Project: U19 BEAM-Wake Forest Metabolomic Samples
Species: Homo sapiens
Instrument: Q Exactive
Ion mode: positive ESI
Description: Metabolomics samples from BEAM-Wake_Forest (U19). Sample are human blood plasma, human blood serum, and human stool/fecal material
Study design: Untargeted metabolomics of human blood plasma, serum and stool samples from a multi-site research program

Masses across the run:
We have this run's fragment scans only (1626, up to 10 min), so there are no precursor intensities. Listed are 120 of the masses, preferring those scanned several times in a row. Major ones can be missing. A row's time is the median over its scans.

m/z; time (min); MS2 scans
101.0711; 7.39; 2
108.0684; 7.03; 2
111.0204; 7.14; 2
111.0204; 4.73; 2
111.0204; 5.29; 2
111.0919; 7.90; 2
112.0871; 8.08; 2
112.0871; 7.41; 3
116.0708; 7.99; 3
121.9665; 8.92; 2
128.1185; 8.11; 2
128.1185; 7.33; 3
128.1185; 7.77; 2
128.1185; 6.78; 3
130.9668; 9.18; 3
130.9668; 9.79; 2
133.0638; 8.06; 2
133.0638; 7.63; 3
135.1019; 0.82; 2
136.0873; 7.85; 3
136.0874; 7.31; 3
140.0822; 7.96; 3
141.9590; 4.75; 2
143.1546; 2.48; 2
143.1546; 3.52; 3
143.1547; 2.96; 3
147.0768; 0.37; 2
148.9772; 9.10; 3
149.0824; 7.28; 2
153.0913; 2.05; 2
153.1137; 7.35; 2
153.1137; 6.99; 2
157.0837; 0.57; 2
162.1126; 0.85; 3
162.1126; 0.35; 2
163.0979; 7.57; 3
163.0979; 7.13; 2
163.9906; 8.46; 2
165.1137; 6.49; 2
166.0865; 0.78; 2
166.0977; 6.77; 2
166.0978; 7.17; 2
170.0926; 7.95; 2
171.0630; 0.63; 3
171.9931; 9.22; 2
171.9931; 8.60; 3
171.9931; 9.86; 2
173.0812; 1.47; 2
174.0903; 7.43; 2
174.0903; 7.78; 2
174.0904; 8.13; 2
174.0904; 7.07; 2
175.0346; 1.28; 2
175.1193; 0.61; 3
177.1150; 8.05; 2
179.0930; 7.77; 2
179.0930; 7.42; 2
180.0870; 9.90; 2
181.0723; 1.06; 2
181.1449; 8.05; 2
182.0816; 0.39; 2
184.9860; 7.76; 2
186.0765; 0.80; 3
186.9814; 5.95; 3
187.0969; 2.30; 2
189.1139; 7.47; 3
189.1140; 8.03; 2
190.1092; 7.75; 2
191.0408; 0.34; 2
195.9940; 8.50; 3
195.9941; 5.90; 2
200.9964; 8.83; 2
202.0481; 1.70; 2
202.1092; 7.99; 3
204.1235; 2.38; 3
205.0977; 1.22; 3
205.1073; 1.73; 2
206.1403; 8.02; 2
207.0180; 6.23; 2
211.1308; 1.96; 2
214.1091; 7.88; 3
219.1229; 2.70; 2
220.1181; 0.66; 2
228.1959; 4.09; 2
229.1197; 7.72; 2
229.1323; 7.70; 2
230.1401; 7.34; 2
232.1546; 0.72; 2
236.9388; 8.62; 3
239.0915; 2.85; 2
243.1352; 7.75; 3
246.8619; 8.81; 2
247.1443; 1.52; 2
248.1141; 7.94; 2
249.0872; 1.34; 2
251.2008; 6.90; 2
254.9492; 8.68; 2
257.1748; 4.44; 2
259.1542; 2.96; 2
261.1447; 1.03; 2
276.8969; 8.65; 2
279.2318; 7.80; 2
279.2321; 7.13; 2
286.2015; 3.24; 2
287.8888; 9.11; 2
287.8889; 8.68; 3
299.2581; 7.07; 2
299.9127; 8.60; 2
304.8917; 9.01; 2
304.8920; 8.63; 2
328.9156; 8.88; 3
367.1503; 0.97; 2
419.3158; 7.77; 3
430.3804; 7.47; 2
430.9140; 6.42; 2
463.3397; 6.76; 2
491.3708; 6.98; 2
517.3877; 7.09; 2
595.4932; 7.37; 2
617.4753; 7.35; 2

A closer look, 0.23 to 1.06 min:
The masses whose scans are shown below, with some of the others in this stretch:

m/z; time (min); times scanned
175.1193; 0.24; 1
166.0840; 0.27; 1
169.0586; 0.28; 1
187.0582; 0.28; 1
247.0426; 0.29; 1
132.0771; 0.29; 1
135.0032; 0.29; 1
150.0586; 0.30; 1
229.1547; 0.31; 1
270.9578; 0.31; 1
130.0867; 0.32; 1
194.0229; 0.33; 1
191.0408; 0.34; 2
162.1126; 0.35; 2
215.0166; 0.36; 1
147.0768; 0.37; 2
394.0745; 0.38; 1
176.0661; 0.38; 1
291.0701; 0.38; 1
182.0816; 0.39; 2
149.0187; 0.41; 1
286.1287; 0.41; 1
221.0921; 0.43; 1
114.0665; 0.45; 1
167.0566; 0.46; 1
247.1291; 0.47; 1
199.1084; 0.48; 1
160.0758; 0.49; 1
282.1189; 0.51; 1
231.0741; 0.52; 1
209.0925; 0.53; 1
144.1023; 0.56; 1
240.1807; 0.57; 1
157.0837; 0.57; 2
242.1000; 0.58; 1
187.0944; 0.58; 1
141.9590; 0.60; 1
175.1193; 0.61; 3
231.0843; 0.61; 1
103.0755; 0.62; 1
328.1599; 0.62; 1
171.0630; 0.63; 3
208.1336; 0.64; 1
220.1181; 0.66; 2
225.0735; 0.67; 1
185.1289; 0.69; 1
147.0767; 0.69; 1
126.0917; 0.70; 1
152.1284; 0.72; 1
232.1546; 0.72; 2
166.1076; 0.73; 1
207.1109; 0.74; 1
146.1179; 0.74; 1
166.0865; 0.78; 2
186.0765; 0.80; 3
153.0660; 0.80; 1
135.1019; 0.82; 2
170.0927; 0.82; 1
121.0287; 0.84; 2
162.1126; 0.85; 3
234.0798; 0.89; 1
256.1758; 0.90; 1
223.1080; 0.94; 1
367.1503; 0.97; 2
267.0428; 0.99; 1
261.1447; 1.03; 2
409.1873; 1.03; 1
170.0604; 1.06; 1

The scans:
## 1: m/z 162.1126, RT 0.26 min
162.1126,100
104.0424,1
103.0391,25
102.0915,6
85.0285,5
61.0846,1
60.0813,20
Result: Ion formula C7H16NO3+; adduct and structure open.
Peaks: 162.1126 C7H16NO3+ precursor | 103.0391 C4H7O3+ (C3H9N lost) | 102.0915 C5H12NO+ (C2H4O2 lost) | 85.0285 C4H5O2+ | 60.0813 C3H10N+

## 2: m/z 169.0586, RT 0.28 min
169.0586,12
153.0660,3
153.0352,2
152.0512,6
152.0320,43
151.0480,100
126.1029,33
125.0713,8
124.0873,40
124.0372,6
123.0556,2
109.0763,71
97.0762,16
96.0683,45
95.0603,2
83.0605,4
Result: [M+Na]+ of C5H10N2O3: Glutamine, NC(=O)CCC(N)C(=O)O.
Peaks: 169.0586 C5H10N2NaO3+ precursor | 152.0320 C5H7NNaO3+ (NH3 lost) | 151.0480 C5H8N2NaO2+ (H2O lost) | 124.0372 C4H7NNaO2+ (CH3NO lost) | 83.0605 C4H7N2+ (CH3NaO3 lost)
Possible structures for C5H10N2O3 [M+Na]+ (probability): Glutamine, NC(=O)CCC(N)C(=O)O (0.94) | none of these (0.06)

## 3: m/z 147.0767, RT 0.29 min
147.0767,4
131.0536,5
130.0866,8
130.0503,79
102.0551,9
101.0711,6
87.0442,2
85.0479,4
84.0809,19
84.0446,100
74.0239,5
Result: Level 2: Glutamine | C5H10N2O3 | [M+H]+ | C(=O)(O)C(N)CCC(=N)O No standard was run, so an isomer is possible.
Peaks: 147.0767 C5H11N2O3+ precursor | 130.0503 C5H8NO3+ (NH3 lost) | 102.0551 C4H8NO2+ (CH3NO lost) | 101.0711 C4H9N2O+ (CH2O2 lost) | 84.0446 C4H6NO+ (CH5NO2 lost)

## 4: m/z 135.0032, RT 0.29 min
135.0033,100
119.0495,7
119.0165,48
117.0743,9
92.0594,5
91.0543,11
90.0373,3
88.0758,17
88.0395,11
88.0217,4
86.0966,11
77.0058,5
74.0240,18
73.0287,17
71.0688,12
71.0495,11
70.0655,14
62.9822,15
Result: No annotation.

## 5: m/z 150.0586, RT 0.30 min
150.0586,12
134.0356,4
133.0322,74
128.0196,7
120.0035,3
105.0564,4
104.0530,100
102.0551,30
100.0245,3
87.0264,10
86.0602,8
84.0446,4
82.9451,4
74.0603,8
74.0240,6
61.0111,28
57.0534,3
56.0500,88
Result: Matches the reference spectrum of Methionine. Formula C5H11NO2S, ion [M+H]+, structure C(N)(CCSC)C(=O)O.
Peaks: 150.0586 C5H12NO2S+ precursor | 133.0322 C5H9O2S+ (NH3 lost) | 104.0530 C4H10NS+ (CH2O2 lost) | 102.0551 C4H8NO2+ (CH4S lost) | 87.0264 C4H7S+ (CH5NO2 lost) | 84.0446 C4H6NO+ | 74.0603 C3H8NO+ (C2H4OS lost) | 74.0240 C2H4NO2+ (C3H8S lost) | 61.0111 C2H5S+ (C3H7NO2 lost) | 56.0500 C3H6N+ (C2H6O2S lost)

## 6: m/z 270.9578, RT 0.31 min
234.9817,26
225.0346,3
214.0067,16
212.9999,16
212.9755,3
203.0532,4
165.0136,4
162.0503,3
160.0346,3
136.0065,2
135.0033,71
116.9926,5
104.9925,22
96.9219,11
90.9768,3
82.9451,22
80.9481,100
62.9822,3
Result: Reads as inorganic or metal-containing ion. A better scan would help confirm this.

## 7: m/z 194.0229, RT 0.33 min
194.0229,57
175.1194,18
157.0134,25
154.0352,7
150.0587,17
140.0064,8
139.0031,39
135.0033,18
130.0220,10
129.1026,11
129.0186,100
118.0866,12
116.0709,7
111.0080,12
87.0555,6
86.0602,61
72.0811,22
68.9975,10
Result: Elutes with scan 5, and together they fit one molecule, C5H11NO2S, as [M+H]+ there and [M+2Na-H]+ here. Going by this scan only: By mass alone: 129.0186 C5H5O4+, 87.0555 C3H7N2O+, 86.0602 C4H8NO+.

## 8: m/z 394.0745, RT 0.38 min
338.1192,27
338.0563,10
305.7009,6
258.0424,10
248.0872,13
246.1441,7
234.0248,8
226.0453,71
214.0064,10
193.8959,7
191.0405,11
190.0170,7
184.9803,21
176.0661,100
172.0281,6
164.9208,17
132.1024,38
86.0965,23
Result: By mass alone: 132.1024 C6H14NO2+, 86.0965 C5H12N+. Commonly read as 86.0965 (leucine or isoleucine immonium), though other structures fit.

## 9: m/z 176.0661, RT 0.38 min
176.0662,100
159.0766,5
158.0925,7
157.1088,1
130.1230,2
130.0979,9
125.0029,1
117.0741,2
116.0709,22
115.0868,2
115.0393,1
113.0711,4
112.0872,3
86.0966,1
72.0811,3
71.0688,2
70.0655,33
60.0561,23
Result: Formula candidates: C5H10N3O4+ 0.19. By mass alone: 113.0711 C5H9N2O+.

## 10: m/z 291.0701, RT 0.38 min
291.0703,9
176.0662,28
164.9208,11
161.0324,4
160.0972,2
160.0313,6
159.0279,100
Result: [M+Na]+ of C10H12N4O5, probably Inosine, O=c1nc[nH]c2c1ncn2C1OC(CO)C(O)C1O. Likely class: Purine nucleosides.
Peaks: 291.0703 C10H12N4NaO5+ precursor | 176.0662 C5H10N3O4+ | 159.0279 C5H4N4NaO+
Possible structures for C10H12N4O5 [M+Na]+ (probability): Inosine, O=c1nc[nH]c2c1ncn2C1OC(CO)C(O)C1O (0.83) | Allopurinol riboside, OCC1OC(n2ncc3c(O)ncnc32)C(O)C1O (0.03) | none of these (0.14)

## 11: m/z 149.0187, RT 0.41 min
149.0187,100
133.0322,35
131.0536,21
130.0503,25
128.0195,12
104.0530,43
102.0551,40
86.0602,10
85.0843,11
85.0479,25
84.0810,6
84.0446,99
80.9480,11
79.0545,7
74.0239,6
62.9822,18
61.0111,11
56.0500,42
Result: By mass alone: 74.0239 C2H4NO2+.

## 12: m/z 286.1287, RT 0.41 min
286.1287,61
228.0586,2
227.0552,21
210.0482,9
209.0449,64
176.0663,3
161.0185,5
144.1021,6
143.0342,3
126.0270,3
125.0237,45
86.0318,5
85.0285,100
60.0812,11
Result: Tentatively 5-hydroxymethyl-2-furoylcarnitine, C[N+](C)(C)CC(CC(=O)[O-])OC(=O)c1ccc(CO)o1 (C13H19NO6, [M+H]+).
Peaks: 286.1287 C13H20NO6+ precursor | 227.0552 C10H11O6+ (C3H9N lost) | 209.0449 C10H9O5+ | 144.1021 C7H14NO2+ | 125.0237 C6H5O3+ | 85.0285 C4H5O2+ | 60.0812 C3H10N+
Possible structures for C13H19NO6 [M+H]+ (probability): 5-hydroxymethyl-2-furoylcarnitine, C[N+](C)(C)CC(CC(=O)[O-])OC(=O)c1ccc(CO)o1 (0.51) | C=C(C(=C)C(=O)OC(CC(=O)[O-])C[N+](C)(C)C)C(=O)O (0.06) | none of these (0.43)

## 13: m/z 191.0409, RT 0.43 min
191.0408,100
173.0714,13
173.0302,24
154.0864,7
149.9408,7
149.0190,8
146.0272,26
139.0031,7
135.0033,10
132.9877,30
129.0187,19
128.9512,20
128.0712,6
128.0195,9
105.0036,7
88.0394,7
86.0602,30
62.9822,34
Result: Appears at about the same time as scan 2, and together they fit one molecule, C5H10N2O3, as [M+Na]+ there and [M+2Na-H]+ here. Without that clue: Reads as inorganic or metal-containing ion. A better scan would help confirm this.

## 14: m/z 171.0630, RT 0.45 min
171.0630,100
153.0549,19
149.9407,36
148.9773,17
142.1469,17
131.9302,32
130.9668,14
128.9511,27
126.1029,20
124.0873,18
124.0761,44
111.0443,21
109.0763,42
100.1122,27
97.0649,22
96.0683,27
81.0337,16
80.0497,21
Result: Best ion formula, uncertain: C6H12NaO4+. A better scan would help confirm this. Much of the strong signal is not assigned to this ion.

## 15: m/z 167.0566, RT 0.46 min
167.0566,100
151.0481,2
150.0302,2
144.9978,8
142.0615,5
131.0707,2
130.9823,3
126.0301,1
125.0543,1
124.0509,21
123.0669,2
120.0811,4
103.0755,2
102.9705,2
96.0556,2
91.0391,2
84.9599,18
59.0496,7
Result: Ion C6H7N4O2+, likely [M+H]+ of C6H6N4O2; structure open.

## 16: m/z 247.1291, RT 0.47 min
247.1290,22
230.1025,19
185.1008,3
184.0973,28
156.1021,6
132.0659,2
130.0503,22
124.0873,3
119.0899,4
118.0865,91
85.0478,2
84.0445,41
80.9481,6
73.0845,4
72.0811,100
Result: [M+H]+ of C10H18N2O5, probably gamma-glutamylvaline, CC(C)C(NC(=O)CCC(N)C(=O)O)C(=O)O.
Peaks: 247.1290 C10H19N2O5+ precursor | 230.1025 C10H16NO5+ (NH3 lost) | 184.0973 C9H14NO3+ (CH5NO2 lost) | 156.1021 C8H14NO2+ (C2H5NO3 lost) | 130.0503 C5H8NO3+ (*C(=O)CCC(N)C(=O)O) | 118.0865 C5H12NO2+ (*NC(C(=O)O)C(C)C) | 84.0445 C4H6NO+ | 72.0811 C4H10N+ valine immonium
Possible structures for C10H18N2O5 [M+H]+ (probability): gamma-glutamylvaline, CC(C)C(NC(=O)CCC(N)C(=O)O)C(=O)O (0.70) | 2-amino-5-[[(1S)-1-carboxybutyl]amino]-5-oxopentanoic acid, CCCC(NC(=O)CCC(N)C(=O)O)C(=O)O (0.04) | none of these (0.26)

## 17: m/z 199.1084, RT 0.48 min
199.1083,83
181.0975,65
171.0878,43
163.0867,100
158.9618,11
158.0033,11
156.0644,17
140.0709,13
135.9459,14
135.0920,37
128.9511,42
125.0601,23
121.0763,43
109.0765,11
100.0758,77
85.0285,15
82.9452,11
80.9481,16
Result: Ion C9H15N2O3+, likely [M+H]+ of C9H14N2O3; structure open. A better scan would help confirm this.
Peaks: 199.1083 C9H15N2O3+ precursor | 181.0975 C9H13N2O2+ (H2O lost) | 163.0867 C9H11N2O+ (2 H2O lost) | 140.0709 C7H10NO2+ (C2H5NO lost) | 135.0920 C8H11N2+ (CH2O2 + H2O lost) | 125.0601 C7H9O2+ (C2H6N2O lost) | 121.0763 C7H9N2+ (C2H6O3 lost) | 109.0765 C6H9N2+ (C3H6O3 lost) | 100.0758 C5H10NO+ (C4H5NO2 lost) | 85.0285 C4H5O2+
Possible structures for C9H14N2O3 [M+H]+ (probability): 2-Methyl-3-(2',3',4'-trihydroxybutyl)pyrazine, Cc1nccnc1CC(O)C(O)CO (0.20) | 4-(6-methylpyrazin-2-yl)butane-1,2,3-triol, Cc1cncc(CC(O)C(O)CO)n1 (0.14) | none of these (0.66)

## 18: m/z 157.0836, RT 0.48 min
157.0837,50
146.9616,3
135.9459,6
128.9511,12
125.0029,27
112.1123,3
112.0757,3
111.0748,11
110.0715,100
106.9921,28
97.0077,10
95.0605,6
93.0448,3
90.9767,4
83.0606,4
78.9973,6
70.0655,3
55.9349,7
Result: Best ion formula, uncertain: C6H14NaO3+. A better scan would help confirm this.

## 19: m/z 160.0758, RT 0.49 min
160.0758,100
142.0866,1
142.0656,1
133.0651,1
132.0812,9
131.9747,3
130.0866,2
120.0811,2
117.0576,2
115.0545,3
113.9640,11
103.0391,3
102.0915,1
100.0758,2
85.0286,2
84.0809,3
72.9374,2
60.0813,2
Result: Ion formula C10H10NO+; adduct and structure open.

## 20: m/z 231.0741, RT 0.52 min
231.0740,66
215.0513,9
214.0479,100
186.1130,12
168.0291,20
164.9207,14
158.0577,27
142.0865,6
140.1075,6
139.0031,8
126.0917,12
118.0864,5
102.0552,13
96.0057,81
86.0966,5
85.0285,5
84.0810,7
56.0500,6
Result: [M+Na]+ of C10H12N2O3, probably Kynurenine, Nc1ccccc1C(=O)CC(N)C(=O)O. Likely class: Organooxygen compounds.
Peaks: 231.0740 C10H12N2NaO3+ precursor | 214.0479 C10H9NNaO3+ (NH3 lost) | 158.0577 C8H9NNaO+ (C2H3NO2 lost) | 126.0917 C7H12NO+ | 102.0552 C4H8NO2+ | 96.0057 C2H3NNaO2+ | 85.0285 C4H5O2+ | 84.0810 C5H10N+ | 56.0500 C3H6N+
Possible structures for C10H12N2O3 [M+Na]+ (probability): Kynurenine, Nc1ccccc1C(=O)CC(N)C(=O)O (0.83) | none of these (0.17)

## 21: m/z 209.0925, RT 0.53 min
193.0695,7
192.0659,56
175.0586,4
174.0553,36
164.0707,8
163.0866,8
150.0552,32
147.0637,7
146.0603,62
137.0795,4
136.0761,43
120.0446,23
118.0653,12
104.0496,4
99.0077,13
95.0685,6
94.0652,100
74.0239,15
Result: Elutes with scan 20, and together they fit one molecule, C10H12N2O3, as [M+Na]+ there and [M+H]+ here. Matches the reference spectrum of Kynurenine. Formula C10H12N2O3, ion [M+H]+, structure Nc1ccccc1C(=O)CC(N)C(=O)O. Isomers are not excluded.
Peaks: 192.0659 C10H10NO3+ (NH3 lost) | 174.0553 C10H8NO2+ (H2O + NH3 lost) | 164.0707 C9H10NO2+ (CH3NO lost) | 163.0866 C9H11N2O+ (CH2O2 lost) | 150.0552 C8H8NO2+ (C2H5NO lost) | 146.0603 C9H8NO+ (CH5NO2 lost) | 136.0761 C8H10NO+ (*CC(=O)c1ccccc1N) | 120.0446 C7H6NO+ (*C(=O)c1ccccc1N) | 118.0653 C8H8N+ (C2H5NO3 lost) | 104.0496 C7H6N+ | 99.0077 C4H3O3+ | 94.0652 C6H8N+ (*c1ccccc1N) | 74.0239 C2H4NO2+

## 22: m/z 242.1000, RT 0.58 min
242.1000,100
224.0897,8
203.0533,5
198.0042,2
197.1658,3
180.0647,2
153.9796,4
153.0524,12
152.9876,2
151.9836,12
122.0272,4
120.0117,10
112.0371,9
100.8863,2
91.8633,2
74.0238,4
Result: [M+Na]+ of C9H17NO5, probably pantothenic acid, CC(C)(CO)C(O)C(=O)NCCC(=O)O.

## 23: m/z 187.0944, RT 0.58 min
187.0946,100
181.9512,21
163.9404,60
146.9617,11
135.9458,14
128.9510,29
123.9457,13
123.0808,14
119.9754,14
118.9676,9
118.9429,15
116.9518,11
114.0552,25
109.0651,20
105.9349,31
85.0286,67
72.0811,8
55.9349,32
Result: By mass alone: 114.0552 C5H8NO2+.

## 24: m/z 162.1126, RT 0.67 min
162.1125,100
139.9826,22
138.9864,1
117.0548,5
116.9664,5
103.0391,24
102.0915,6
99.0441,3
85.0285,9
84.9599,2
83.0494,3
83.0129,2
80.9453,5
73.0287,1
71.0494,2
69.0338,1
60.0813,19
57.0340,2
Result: Ion formula C7H16NO3+; adduct and structure open.
Peaks: 162.1125 C7H16NO3+ precursor | 117.0548 C5H9O3+ (C2H7N lost) | 103.0391 C4H7O3+ (C3H9N lost) | 102.0915 C5H12NO+ (C2H4O2 lost) | 99.0441 C5H7O2+ | 85.0285 C4H5O2+ | 83.0494 C5H7O+ | 83.0129 C4H3O2+ | 73.0287 C3H5O2+ (C4H11NO lost) | 71.0494 C4H7O+ (C3H9NO2 lost) | 69.0338 C4H5O+ | 60.0813 C3H10N+ | 57.0340 C3H5O+

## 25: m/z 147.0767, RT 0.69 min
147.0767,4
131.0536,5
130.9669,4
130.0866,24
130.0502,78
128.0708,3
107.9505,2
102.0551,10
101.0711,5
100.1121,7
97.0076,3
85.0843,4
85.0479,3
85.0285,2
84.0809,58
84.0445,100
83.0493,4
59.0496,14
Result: [M+H]+ of C5H10N2O3: Glutamine, NC(=O)CCC(N)C(=O)O.
Peaks: 147.0767 C5H11N2O3+ precursor | 130.0502 C5H8NO3+ (NH3 lost) | 102.0551 C4H8NO2+ (CH3NO lost) | 101.0711 C4H9N2O+ (CH2O2 lost) | 84.0445 C4H6NO+ (CH5NO2 lost) | 59.0496 C3H7O+ (C2H4N2O2 lost)
Possible structures for C5H10N2O3 [M+H]+ (probability): Glutamine, NC(=O)CCC(N)C(=O)O (0.94) | none of these (0.06)

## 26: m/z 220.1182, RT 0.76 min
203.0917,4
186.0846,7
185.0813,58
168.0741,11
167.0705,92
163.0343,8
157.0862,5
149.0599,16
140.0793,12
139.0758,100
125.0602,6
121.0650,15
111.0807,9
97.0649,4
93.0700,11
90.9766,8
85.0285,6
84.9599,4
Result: Comes out with scan 22, and the two masses fit one molecule, C9H17NO5, as [M+Na]+ there and [M+H]+ here. So this ion is probably C9H18NO5+.
Peaks: 203.0917 C9H15O5+ (NH3 lost) | 185.0813 C9H13O4+ (H2O + NH3 lost) | 167.0705 C9H11O3+ (2 H2O + NH3 lost) | 157.0862 C8H13O3+ (CH5NO2 lost) | 149.0599 C9H9O2+ | 139.0758 C8H11O2+ | 125.0602 C7H9O2+ | 121.0650 C8H9O+ | 111.0807 C7H11O+ | 93.0700 C7H9+ | 85.0285 C4H5O2+
Possible structures for C9H14O5 [M+NH4]+ (probability): 4-oxononanedioic acid, O=C(O)CCCCC(=O)CCC(=O)O (0.08) | 5-oxononanedioic acid, O=C(O)CCCC(=O)CCCC(=O)O (0.05) | none of these (0.87)

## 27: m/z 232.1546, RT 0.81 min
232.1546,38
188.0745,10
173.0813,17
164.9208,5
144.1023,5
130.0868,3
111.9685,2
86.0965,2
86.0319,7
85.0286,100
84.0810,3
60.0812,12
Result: Lipid CAR 4:0 (C11H21NO4, [M+H]+), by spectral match. Branching and the place of the chain on the backbone are not determined.
Peaks: 232.1546 C11H22NO4+ precursor | 173.0813 C8H13O4+ (C3H9N lost) | 144.1023 C7H14NO2+ (C4H8O2 lost) | 85.0286 C4H5O2+ | 60.0812 C3H10N+

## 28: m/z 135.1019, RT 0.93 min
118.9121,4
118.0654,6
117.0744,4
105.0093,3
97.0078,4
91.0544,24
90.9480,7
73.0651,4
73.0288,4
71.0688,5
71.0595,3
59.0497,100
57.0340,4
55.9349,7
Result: Ion C6H15O3+, likely [M+H]+ of C6H14O3; structure open.
Peaks: 73.0288 C3H5O2+ | 59.0497 C3H7O+ (C3H8O2 lost) | 57.0340 C3H5O+
Possible structures for C6H14O3 [M+H]+ (probability): Diglyme, COCCOCCOC (0.44) | poly(propylene glycol) macromolecule, CC(O)COC(C)CO (0.04) | none of these (0.52)

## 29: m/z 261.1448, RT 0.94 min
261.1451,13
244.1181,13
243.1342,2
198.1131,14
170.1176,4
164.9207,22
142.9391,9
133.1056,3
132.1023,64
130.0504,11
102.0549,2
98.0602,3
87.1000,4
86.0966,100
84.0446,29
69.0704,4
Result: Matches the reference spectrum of gamma-Glutamylleucine. Formula C11H20N2O5, ion [M+H]+, structure CC(C)CC(N=C(O)CCC(N)C(=O)O)C(=O)O. Stereochemistry is not determined.
Peaks: 261.1451 C11H21N2O5+ precursor | 244.1181 C11H18NO5+ (NH3 lost) | 243.1342 C11H19N2O4+ (H2O lost) | 198.1131 C10H16NO3+ (CH5NO2 lost) | 170.1176 C9H16NO2+ (C2H5NO3 lost) | 132.1023 C6H14NO2+ | 130.0504 C5H8NO3+ | 102.0549 C4H8NO2+ | 86.0966 C5H12N+ | 84.0446 C4H6NO+

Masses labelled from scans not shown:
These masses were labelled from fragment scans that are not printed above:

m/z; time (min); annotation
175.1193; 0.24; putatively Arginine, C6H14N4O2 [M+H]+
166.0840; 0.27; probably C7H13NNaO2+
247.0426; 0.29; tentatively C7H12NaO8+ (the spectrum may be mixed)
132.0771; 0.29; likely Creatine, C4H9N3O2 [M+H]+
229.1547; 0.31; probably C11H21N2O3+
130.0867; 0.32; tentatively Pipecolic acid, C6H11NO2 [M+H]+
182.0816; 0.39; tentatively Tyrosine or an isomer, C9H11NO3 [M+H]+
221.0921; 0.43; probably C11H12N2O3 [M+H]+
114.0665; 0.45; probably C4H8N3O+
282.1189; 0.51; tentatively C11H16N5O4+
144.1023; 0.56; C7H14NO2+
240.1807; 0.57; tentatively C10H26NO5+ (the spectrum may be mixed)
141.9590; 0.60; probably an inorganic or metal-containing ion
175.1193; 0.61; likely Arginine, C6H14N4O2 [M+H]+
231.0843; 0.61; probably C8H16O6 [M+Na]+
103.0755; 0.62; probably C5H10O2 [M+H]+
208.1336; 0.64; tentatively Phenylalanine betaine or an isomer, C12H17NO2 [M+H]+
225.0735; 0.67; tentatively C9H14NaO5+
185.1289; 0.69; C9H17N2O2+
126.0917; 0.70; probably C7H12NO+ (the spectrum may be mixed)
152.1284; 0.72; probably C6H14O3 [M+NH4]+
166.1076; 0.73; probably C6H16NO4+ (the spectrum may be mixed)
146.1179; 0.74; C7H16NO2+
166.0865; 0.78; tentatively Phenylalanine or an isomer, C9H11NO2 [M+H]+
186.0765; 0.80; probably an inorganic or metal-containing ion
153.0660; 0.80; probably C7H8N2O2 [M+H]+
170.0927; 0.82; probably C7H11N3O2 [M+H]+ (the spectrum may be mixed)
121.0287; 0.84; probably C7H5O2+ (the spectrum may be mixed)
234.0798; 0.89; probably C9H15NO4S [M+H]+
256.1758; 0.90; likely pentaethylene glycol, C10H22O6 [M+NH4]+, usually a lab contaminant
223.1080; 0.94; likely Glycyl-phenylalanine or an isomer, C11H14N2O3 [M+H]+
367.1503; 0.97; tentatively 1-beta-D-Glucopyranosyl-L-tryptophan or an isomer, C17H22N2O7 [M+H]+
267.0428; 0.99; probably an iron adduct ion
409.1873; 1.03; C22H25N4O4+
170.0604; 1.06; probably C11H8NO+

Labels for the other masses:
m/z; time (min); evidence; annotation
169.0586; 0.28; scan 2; Glutamine, C5H10N2O3 [M+Na]+
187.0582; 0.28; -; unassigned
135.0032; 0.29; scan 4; unassigned
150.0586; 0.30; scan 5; putatively Methionine, C5H11NO2S [M+H]+
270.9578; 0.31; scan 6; probably an inorganic or metal-containing ion
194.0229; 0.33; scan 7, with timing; probably [M+2Na-H]+ of the molecule that gives 150.0586 (putatively Methionine)
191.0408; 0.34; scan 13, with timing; probably [M+2Na-H]+ of the molecule that gives 147.0768 (putatively Glutamine)
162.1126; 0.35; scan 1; C7H16NO3+
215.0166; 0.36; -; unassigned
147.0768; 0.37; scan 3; putatively Glutamine, C5H10N2O3 [M+H]+
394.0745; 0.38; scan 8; unassigned
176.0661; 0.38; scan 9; unassigned
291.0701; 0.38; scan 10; likely Inosine, C10H12N4O5 [M+Na]+
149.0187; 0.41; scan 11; unassigned
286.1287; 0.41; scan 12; tentatively 5-hydroxymethyl-2-furoylcarnitine, C13H19NO6 [M+H]+
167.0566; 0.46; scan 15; probably C6H6N4O2 [M+H]+
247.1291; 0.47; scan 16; likely gamma-glutamylvaline, C10H18N2O5 [M+H]+
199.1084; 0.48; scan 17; probably C9H14N2O3 [M+H]+
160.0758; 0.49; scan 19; probably C10H10NO+
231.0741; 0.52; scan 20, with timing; probably [M+Na]+ of the molecule that gives 209.0925 (putatively Kynurenine)
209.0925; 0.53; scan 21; putatively Kynurenine, C10H12N2O3 [M+H]+
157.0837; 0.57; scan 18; tentatively C6H14NaO3+
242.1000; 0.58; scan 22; likely pantothenic acid, C9H17NO5 [M+Na]+
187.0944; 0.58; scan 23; unassigned
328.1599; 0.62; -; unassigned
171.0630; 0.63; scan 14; tentatively C6H12NaO4+ (the spectrum may be mixed)
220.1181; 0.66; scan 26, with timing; probably [M+H]+ of the molecule that gives 242.1000 (likely pantothenic acid)
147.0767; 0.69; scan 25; Glutamine, C5H10N2O3 [M+H]+
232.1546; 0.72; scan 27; putatively CAR 4:0, C11H21NO4 [M+H]+
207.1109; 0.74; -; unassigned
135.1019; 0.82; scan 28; probably C6H14O3 [M+H]+
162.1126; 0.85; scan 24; C7H16NO3+
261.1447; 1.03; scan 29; putatively gamma-Glutamylleucine or an isomer, C11H20N2O5 [M+H]+

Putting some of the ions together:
- At 0.30 min, 2 masses probably come from one molecule, putatively Methionine (C5H11NO2S): 150.0586 [M+H]+ and 194.0229 [M+2Na-H]+.
- At 0.37 min, 2 masses probably come from one molecule, putatively Glutamine (C5H10N2O3): 147.0768 [M+H]+ and 191.0408 [M+2Na-H]+.
- At 0.53 min, 2 masses probably come from one molecule, putatively Kynurenine (C10H12N2O3): 209.0925 [M+H]+ and 231.0741 [M+Na]+.
- At 0.58 min, 2 masses probably come from one molecule, likely pantothenic acid (C9H17NO5): 242.1000 [M+Na]+ and 220.1181 [M+H]+.